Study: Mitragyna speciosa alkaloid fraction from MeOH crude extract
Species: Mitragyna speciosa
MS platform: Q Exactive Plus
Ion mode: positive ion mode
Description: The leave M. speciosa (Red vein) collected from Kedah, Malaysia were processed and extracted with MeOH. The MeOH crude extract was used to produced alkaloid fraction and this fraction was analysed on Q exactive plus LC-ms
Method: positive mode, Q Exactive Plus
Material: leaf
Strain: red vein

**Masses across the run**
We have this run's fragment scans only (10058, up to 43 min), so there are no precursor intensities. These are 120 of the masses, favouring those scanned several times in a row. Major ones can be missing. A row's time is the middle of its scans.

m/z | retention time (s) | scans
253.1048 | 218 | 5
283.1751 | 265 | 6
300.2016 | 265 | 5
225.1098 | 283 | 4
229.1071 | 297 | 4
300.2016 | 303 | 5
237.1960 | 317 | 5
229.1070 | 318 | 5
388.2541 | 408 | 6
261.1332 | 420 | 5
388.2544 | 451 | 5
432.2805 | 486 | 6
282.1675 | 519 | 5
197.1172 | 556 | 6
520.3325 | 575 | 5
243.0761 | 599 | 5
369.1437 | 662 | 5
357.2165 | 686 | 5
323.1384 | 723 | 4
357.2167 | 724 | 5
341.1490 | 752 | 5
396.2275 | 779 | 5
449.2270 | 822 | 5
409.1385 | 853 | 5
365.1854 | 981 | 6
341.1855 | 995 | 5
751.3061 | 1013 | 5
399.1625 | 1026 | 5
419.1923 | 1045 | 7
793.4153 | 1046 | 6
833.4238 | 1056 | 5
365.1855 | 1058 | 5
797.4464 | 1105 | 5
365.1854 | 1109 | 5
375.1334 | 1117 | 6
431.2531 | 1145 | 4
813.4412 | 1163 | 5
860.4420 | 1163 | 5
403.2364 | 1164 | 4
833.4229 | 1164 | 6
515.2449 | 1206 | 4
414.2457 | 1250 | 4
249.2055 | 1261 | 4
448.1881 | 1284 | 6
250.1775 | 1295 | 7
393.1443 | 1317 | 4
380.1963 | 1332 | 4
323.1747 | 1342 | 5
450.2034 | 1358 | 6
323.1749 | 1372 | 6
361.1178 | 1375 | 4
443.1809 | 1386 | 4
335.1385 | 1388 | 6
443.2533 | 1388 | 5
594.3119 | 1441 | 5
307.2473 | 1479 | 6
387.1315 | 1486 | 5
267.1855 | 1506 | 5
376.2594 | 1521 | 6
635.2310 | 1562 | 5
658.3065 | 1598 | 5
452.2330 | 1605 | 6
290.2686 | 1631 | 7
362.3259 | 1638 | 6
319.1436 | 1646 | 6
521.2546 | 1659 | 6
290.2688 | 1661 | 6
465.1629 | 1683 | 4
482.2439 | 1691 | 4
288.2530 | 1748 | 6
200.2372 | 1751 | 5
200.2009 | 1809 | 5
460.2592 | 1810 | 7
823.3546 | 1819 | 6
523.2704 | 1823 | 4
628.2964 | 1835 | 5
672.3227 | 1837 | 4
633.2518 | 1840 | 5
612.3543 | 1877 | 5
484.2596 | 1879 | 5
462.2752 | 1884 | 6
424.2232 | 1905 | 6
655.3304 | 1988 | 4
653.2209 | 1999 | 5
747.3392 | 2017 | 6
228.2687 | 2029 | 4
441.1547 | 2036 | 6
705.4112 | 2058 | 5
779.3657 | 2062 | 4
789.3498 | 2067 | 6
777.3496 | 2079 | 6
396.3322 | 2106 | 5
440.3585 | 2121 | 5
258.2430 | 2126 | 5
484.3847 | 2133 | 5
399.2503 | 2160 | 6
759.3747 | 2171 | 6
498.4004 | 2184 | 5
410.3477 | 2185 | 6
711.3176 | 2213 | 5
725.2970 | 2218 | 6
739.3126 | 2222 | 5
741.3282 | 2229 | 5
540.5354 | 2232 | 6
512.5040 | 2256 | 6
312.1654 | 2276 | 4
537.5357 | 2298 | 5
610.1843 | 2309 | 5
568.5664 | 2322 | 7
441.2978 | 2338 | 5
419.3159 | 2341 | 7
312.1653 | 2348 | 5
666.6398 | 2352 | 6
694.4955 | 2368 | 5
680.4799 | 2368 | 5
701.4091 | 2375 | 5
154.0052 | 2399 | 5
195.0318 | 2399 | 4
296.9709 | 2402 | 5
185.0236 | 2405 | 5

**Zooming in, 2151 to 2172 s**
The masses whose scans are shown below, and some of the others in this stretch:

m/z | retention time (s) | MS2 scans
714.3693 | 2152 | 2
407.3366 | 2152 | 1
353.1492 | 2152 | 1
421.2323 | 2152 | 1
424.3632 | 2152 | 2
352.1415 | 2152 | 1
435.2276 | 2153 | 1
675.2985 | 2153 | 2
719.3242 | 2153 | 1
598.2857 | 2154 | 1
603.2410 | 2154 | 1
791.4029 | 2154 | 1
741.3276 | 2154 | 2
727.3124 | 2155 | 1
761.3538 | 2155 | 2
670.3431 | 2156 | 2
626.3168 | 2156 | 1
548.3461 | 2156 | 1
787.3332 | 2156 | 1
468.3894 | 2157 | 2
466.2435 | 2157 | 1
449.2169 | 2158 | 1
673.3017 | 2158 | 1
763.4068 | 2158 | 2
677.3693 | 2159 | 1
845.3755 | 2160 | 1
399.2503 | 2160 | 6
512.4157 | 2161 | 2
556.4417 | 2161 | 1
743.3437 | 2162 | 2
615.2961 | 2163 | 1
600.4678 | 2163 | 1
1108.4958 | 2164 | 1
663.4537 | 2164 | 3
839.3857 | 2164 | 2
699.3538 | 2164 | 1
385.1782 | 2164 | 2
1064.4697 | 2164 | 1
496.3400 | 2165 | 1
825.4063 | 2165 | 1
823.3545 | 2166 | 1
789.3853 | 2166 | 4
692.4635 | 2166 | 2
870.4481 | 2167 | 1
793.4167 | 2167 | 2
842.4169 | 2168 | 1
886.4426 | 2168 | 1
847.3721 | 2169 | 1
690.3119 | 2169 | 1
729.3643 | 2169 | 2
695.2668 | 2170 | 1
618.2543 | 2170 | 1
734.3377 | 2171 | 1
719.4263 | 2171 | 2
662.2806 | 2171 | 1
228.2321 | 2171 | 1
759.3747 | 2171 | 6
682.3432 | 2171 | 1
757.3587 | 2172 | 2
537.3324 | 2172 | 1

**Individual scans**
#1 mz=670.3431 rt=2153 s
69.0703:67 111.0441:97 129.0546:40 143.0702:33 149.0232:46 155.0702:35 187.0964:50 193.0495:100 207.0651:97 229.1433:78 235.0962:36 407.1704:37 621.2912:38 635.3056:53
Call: Neutral losses: H2O + NH3 to 635.3056. Fragments with one fitting formula: 69.0703 C5H9+. Ranked ion formulas (unconfirmed): C33H52NO13+ 0.35. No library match.

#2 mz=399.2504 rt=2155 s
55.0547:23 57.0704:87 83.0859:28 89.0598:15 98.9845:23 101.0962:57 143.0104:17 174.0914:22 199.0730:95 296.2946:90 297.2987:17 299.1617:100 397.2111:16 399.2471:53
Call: Fragments with one fitting formula: 89.0598 C4H9O2+, 83.0859 C6H11+, 57.0704 C4H9+, 55.0547 C4H7+. Formula: undetermined. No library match.

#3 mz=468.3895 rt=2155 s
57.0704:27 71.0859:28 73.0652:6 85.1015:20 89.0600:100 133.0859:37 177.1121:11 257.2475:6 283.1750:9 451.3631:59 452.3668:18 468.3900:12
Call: Neutral losses: NH3 to 451.3631. Tentatively Hexaethylene glycol monododecyl ether, CCCCCCCCCCCCOCCOCCOCCOCCOCCOCCO or a related isomer (C24H50O7, [M+NH4]+). Likely class: Organooxygen compounds.
Chance of each structure for C24H50O7 [M+NH4]+: Hexaethylene glycol monododecyl ether, CCCCCCCCCCCCOCCOCCOCCOCCOCCOCCO (0.34); other (0.66)

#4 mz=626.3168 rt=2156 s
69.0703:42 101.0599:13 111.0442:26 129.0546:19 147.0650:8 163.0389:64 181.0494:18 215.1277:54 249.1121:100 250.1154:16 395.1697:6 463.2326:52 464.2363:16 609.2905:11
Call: Neutral losses: NH3 to 609.2905. Fragments with one fitting formula: 69.0703 C5H9+. Formula: undetermined. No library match.

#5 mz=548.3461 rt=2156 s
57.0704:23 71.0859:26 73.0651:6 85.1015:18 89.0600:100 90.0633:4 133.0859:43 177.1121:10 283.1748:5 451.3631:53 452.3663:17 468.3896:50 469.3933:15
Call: Neutral losses: SO3 to 468.3896. Tentatively CCCCCCCCCCCCOCCOCCOCCOCCOCCOCCOS(=O)(=O)O or a related isomer (C24H50O10S, [M+NH4]+). Likely class: Organic sulfuric acids and derivatives.

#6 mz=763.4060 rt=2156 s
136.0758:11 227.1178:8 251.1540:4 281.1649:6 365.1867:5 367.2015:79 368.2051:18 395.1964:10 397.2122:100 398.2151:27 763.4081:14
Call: Tentative composition C45H55N4O7+.

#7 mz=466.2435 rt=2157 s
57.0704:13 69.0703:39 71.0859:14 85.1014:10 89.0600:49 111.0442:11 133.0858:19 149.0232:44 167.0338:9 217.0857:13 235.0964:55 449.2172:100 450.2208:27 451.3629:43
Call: Neutral losses: NH3 to 449.2172. Tentative composition C24H36NO8+.

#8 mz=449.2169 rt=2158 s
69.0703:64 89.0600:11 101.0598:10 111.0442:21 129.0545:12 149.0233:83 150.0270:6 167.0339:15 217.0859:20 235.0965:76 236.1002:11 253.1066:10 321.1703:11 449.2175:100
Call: Tentative composition C24H33O8+.

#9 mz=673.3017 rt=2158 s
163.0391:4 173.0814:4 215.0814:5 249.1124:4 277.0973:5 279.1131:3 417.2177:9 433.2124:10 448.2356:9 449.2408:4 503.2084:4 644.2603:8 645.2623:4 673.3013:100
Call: Formula: undetermined. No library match.

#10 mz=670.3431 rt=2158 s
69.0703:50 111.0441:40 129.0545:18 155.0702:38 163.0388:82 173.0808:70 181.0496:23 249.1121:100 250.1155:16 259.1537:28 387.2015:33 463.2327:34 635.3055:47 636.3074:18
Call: Neutral losses: H2O + NH3 to 635.3055. Fragments with one fitting formula: 69.0703 C5H9+. Ranked ion formulas (unconfirmed): C33H52NO13+ 0.41. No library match.

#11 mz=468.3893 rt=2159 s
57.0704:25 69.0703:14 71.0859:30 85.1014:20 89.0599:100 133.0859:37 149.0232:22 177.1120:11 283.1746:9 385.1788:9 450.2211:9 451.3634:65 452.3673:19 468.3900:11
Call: Neutral losses: NH3 to 451.3634. Assigned ions: 451.3634 C24H51O7+, 85.1014 C6H13+, 71.0859 C5H11+, 57.0704 C4H9+. Tentatively Hexaethylene glycol monododecyl ether, CCCCCCCCCCCCOCCOCCOCCOCCOCCOCCO or a related isomer (C24H50O7, [M+NH4]+). Likely class: Organooxygen compounds.
Chance of each structure for C24H50O7 [M+NH4]+: Hexaethylene glycol monododecyl ether, CCCCCCCCCCCCOCCOCCOCCOCCOCCOCCO (0.33); other (0.67)

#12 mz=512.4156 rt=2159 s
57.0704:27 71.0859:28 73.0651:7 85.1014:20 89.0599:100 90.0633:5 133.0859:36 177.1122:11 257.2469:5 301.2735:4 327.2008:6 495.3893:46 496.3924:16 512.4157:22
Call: Neutral losses: NH3 to 495.3893. Tentatively Dodecylheptaglycol, CCCCCCCCCCCCOCCOCCOCCOCCOCCOCCOCCO or a related isomer (C26H54O8, [M+NH4]+). Likely class: Organooxygen compounds.
Chance of each structure for C26H54O8 [M+NH4]+: Dodecylheptaglycol, CCCCCCCCCCCCOCCOCCOCCOCCOCCOCCOCCO (0.49); other (0.51)

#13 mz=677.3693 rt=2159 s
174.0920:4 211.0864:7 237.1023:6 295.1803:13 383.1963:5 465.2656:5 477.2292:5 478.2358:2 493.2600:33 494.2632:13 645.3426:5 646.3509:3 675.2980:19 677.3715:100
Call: Neutral losses: CH4O to 645.3426. Formula: undetermined. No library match.

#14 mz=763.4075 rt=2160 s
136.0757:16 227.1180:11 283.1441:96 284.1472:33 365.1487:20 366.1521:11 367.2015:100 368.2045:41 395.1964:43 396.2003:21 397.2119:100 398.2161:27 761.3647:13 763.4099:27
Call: Assigned ions: 397.2119 C23H29N2O4+, 395.1964 C23H27N2O4+, 367.2015 C22H27N2O3+, 365.1487 C21H21N2O4+, 283.1441 C17H19N2O2+, 136.0757 C8H10NO+. Tentative composition C45H55N4O7+.

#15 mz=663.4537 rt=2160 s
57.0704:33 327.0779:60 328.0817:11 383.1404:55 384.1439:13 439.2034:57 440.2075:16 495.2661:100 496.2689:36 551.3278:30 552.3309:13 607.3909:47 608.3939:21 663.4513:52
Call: Assigned ions: 495.2661 C30H40O4P+, 439.2034 C26H32O4P+, 327.0779 C18H16O4P+. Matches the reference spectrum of Tris(2,4-di-tert-butylphenyl)phosphate. Formula C42H63O4P, ion [M+H]+, structure CC(C)(C)c1ccc(OP(=O)(Oc2ccc(C(C)(C)C)cc2C(C)(C)C)Oc2ccc(C(C)(C)C)cc2C(C)(C)C)c(C(C)(C)C)c1. Belongs to Organic acids and derivatives > Organic phosphoric acids and derivatives.

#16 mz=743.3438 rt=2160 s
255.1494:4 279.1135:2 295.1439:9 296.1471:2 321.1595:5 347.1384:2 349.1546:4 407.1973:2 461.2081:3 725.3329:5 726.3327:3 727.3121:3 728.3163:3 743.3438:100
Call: Neutral losses: H2O to 725.3329. Ranked ion formulas (unconfirmed): C44H47N4O7+ 0.11. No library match.

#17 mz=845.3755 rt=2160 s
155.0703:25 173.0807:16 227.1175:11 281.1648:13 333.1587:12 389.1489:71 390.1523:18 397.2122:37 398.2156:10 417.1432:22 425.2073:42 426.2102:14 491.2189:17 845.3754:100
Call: [M+Na]+ of C46H54N4O10, probably CCC1=CN(C=O)CCc2c([nH]c3ccccc23)C(C(=O)OC)(c2cc3c(cc2OC)N(C)C2C(O)(C(=O)OC)C(OC(C)=O)C4(CC)C=CCN5CCC32C54)CC(=O)C1.
Chance of each structure for C46H54N4O10 [M+Na]+: CCC1=CN(C=O)CCc2c([nH]c3ccccc23)C(C(=O)OC)(c2cc3c(cc2OC)N(C)C2C(O)(C(=O)OC)C(OC(C)=O)C4(CC)C=CCN5CCC32C54)CC(=O)C1 (0.71); other (0.29)

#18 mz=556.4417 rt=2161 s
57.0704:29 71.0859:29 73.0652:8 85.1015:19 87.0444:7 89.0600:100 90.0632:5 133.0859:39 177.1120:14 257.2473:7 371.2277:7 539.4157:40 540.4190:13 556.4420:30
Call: Neutral losses: NH3 to 539.4157. Tentatively Octaethylene glycol monododecyl ether, CCCCCCCCCCCCOCCOCCOCCOCCOCCOCCOCCOCCO or a related isomer (C28H58O9, [M+NH4]+). Likely class: Organooxygen compounds.
Chance of each structure for C28H58O9 [M+NH4]+: Octaethylene glycol monododecyl ether, CCCCCCCCCCCCOCCOCCOCCOCCOCCOCCOCCOCCO (0.34); other (0.66)

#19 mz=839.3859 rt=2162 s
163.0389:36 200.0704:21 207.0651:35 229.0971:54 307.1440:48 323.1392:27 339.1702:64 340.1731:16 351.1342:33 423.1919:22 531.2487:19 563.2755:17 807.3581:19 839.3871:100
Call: Neutral losses: CH4O to 807.3581. Fragment formulas: 339.1702 C20H23N2O3+, 323.1392 C19H19N2O3+, 307.1440 C19H19N2O2+, 229.0971 C13H13N2O2+, 207.0651 C11H11O4+, 163.0389 C9H7O3+. Ion C46H55N4O11+, likely [M+H]+ of C46H54N4O11; structure open.

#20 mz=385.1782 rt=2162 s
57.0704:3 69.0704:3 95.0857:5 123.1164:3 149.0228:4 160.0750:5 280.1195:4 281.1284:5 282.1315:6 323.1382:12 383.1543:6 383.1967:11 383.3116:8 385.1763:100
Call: Fragments with one fitting formula: 123.1164 C9H15+, 95.0857 C7H11+, 69.0704 C5H9+, 57.0704 C4H9+. Formula: undetermined. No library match.

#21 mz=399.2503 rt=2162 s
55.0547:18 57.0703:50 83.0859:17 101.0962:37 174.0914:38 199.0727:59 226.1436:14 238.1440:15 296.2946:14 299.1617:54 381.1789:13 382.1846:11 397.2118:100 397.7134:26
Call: Assigned product ions: 299.1617 C12H28O6P+, 199.0727 C6H16O5P+, 101.0962 C6H13O+, 57.0703 C4H9+. Tentative composition C18H40O7P+. Likely class: Organic phosphoric acids and derivatives.

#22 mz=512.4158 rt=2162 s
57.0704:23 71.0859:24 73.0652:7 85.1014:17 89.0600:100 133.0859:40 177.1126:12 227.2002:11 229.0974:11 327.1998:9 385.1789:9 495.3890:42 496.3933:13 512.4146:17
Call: Neutral losses: NH3 to 495.3890. Assigned ions: 495.3890 C26H55O8+, 133.0859 C6H13O3+, 89.0600 C4H9O2+, 85.1014 C6H13+, 71.0859 C5H11+, 57.0704 C4H9+. Tentatively Dodecylheptaglycol, CCCCCCCCCCCCOCCOCCOCCOCCOCCOCCOCCO or a related isomer (C26H54O8, [M+NH4]+). Likely class: Organooxygen compounds.
Chance of each structure for C26H54O8 [M+NH4]+: Dodecylheptaglycol, CCCCCCCCCCCCOCCOCCOCCOCCOCCOCCOCCO (0.48); other (0.52)

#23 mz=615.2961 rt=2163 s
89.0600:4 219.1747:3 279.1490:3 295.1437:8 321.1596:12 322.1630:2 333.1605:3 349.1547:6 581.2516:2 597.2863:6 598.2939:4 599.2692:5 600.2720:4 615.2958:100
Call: Neutral losses: H2O to 597.2863. Tentative composition C38H39N4O4+.

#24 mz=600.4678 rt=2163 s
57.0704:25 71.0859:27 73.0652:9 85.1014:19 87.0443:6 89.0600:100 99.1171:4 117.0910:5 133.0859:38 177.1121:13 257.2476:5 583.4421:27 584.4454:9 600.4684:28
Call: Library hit: Polidocanol; C30H62O10; [M+NH4]+; CCCCCCCCCCCCOCCOCCOCCOCCOCCOCCOCCOCCOCCO. Branching and double-bond position are not determined by this spectrum. (Organic oxygen compounds > Organooxygen compounds)

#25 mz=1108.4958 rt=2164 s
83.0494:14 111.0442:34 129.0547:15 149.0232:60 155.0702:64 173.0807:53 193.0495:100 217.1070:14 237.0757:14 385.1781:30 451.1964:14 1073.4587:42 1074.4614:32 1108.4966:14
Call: Neutral losses: H2O + NH3 to 1073.4587. Fragments with one fitting formula: 83.0494 C5H7O+. Formula: undetermined. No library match.

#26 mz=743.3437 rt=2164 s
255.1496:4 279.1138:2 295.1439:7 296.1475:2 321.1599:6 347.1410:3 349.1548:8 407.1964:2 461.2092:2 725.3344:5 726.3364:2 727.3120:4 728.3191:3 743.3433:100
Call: Neutral losses: H2O to 725.3344. Ranked ion formulas (unconfirmed): C31H55N2O18+ 0.26. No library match.

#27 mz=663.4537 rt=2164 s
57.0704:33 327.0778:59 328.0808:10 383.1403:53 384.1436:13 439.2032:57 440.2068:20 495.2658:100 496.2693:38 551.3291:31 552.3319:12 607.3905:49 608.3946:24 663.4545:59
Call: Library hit: Tris(2,4-di-tert-butylphenyl)phosphate; C42H63O4P; [M+H]+; CC(C)(C)c1ccc(OP(=O)(Oc2ccc(C(C)(C)C)cc2C(C)(C)C)Oc2ccc(C(C)(C)C)cc2C(C)(C)C)c(C(C)(C)C)c1. Belongs to Organic acids and derivatives / Organic phosphoric acids and derivatives.

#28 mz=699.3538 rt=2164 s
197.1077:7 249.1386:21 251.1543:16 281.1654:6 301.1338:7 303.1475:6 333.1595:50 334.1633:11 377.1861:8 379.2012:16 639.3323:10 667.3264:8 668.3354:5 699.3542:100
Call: Neutral losses: CH4O to 667.3264, C2H4O2 to 639.3323. Ion C43H47N4O5+, likely [M+H]+ of C43H46N4O5; structure open.
Chance of each structure for C43H46N4O5 [M+H]+: CCC12C=CCN3CCC4(C(=C(C(=O)OC)C1)Nc1cc(OC)c(Cc5ccc6c(c5)C57CCN8CC=CC9(CC5(C(=O)N6)C(=O)C9C)C87)cc14)C32 (0.13); other (0.87)

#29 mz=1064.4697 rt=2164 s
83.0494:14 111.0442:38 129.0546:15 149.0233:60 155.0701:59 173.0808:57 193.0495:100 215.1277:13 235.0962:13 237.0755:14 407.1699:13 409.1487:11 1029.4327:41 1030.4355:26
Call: Neutral losses: H2O + NH3 to 1029.4327. Fragments with one fitting formula: 83.0494 C5H7O+. Formula: undetermined. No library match.

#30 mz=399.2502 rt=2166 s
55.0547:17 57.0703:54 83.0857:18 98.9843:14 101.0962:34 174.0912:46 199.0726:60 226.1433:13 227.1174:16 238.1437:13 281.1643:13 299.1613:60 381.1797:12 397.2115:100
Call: The ion is C18H40O7P+. Likely class: Organic phosphoric acids and derivatives.

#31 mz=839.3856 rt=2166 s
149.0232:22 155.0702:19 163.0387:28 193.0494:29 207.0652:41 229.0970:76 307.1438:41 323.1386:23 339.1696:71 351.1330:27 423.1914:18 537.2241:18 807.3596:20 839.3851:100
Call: Neutral losses: CH4O to 807.3596. Fragment formulas: 339.1696 C20H23N2O3+, 229.0970 C13H13N2O2+. Ion C46H55N4O11+, likely [M+H]+ of C46H54N4O11; structure open.

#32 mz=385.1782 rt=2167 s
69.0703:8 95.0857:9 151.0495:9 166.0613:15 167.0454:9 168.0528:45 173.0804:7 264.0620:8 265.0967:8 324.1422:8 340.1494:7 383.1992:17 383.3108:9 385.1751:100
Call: Fragments with one fitting formula: 95.0857 C7H11+, 69.0703 C5H9+. Formula: undetermined. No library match.

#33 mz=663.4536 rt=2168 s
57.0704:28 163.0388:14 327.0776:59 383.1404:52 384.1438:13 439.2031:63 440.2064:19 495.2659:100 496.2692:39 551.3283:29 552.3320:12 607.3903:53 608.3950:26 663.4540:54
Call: Tentative: Tris(2,4-di-tert-butylphenyl)phosphate (C42H63O4P, [M+H]+), CC(C)(C)c1ccc(OP(=O)(Oc2ccc(C(C)(C)C)cc2C(C)(C)C)Oc2ccc(C(C)(C)C)cc2C(C)(C)C)c(C(C)(C)C)c1, or a close isomer. (Organic acids and derivatives / Organic phosphoric acids and derivatives)

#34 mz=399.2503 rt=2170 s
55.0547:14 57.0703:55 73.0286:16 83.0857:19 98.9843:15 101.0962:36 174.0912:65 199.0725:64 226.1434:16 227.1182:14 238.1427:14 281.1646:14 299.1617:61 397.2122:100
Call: Assigned ions: 299.1617 C12H28O6P+, 199.0725 C6H16O5P+. The ion is C18H40O7P+. Likely class: Organic phosphoric acids and derivatives.

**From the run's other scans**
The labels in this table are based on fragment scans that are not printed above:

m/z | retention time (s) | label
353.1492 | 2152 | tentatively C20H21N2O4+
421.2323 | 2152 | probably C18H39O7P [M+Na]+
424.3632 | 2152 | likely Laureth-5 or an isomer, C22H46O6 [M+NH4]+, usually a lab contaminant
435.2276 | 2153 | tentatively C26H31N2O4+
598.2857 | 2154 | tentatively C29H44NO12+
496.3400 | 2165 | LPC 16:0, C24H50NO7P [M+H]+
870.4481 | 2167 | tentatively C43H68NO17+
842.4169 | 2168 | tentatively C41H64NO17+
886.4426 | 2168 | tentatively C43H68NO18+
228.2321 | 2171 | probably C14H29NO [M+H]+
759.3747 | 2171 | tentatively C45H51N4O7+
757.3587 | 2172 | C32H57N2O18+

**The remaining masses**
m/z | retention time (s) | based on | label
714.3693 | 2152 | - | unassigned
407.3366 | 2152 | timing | probably [M+H]+ of the molecule that gives 424.3632 (likely Laureth-5 or an isomer), usually a lab contaminant
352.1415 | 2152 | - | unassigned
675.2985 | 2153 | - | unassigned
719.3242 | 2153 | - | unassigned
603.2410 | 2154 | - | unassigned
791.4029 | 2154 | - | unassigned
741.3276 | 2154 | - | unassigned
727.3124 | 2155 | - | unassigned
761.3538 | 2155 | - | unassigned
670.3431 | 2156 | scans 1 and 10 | unassigned
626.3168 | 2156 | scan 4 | unassigned
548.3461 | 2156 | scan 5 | tentatively CCCCCCCCCCCCOCCOCCOCCOCCOCCOCCOS(=O)(=O)O or an isomer, C24H50O10S [M+NH4]+, usually a lab contaminant
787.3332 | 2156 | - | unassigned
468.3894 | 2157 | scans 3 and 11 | tentatively Hexaethylene glycol monododecyl ether or an isomer, C24H50O7 [M+NH4]+, usually a lab contaminant
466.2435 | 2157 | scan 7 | tentatively C24H36NO8+
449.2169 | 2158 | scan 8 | tentatively C24H33O8+
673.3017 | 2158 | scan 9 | unassigned
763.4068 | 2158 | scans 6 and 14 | tentatively C45H55N4O7+
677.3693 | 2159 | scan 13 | unassigned
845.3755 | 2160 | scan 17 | likely CCC1=CN(C=O)CCc2c([nH]c3ccccc23)C(C(=O)OC)(c2cc3c(cc2OC)N(C)C2C(O)(C(=O)OC)C(OC(C)=O)C4(CC)C=CCN5CCC32C54)CC(=O)C1, C46H54N4O10 [M+Na]+
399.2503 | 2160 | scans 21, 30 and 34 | tentatively C18H40O7P+
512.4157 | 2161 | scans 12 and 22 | tentatively Dodecylheptaglycol or an isomer, C26H54O8 [M+NH4]+, usually a lab contaminant
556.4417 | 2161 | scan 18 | tentatively Octaethylene glycol monododecyl ether or an isomer, C28H58O9 [M+NH4]+, usually a lab contaminant
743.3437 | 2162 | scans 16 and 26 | unassigned
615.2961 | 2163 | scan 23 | tentatively C38H39N4O4+
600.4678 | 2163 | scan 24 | putatively Polidocanol or an isomer, C30H62O10 [M+NH4]+, usually a lab contaminant
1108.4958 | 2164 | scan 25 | unassigned
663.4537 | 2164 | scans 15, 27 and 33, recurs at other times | putatively Tris(2,4-di-tert-butylphenyl)phosphate, C42H63O4P [M+H]+, usually a lab contaminant (perhaps background, or a peak's tail)
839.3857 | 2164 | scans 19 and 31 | probably C46H54N4O11 [M+H]+
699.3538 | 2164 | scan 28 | probably C43H46N4O5 [M+H]+
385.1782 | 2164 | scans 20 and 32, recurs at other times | unassigned (perhaps background, or a peak's tail)
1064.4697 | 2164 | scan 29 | unassigned
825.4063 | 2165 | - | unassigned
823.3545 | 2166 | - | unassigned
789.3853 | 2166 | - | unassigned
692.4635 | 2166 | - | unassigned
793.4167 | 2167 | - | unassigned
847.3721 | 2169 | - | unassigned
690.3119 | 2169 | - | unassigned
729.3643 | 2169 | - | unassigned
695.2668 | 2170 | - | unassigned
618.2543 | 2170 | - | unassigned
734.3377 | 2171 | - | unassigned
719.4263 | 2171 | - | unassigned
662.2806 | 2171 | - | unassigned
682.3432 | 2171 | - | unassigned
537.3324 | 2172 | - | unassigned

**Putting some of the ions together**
- At 2152 s, 2 masses probably come from one molecule, likely Laureth-5 or an isomer (C22H46O6), usually a lab contaminant: 424.3632 [M+NH4]+ and 407.3366 [M+H]+.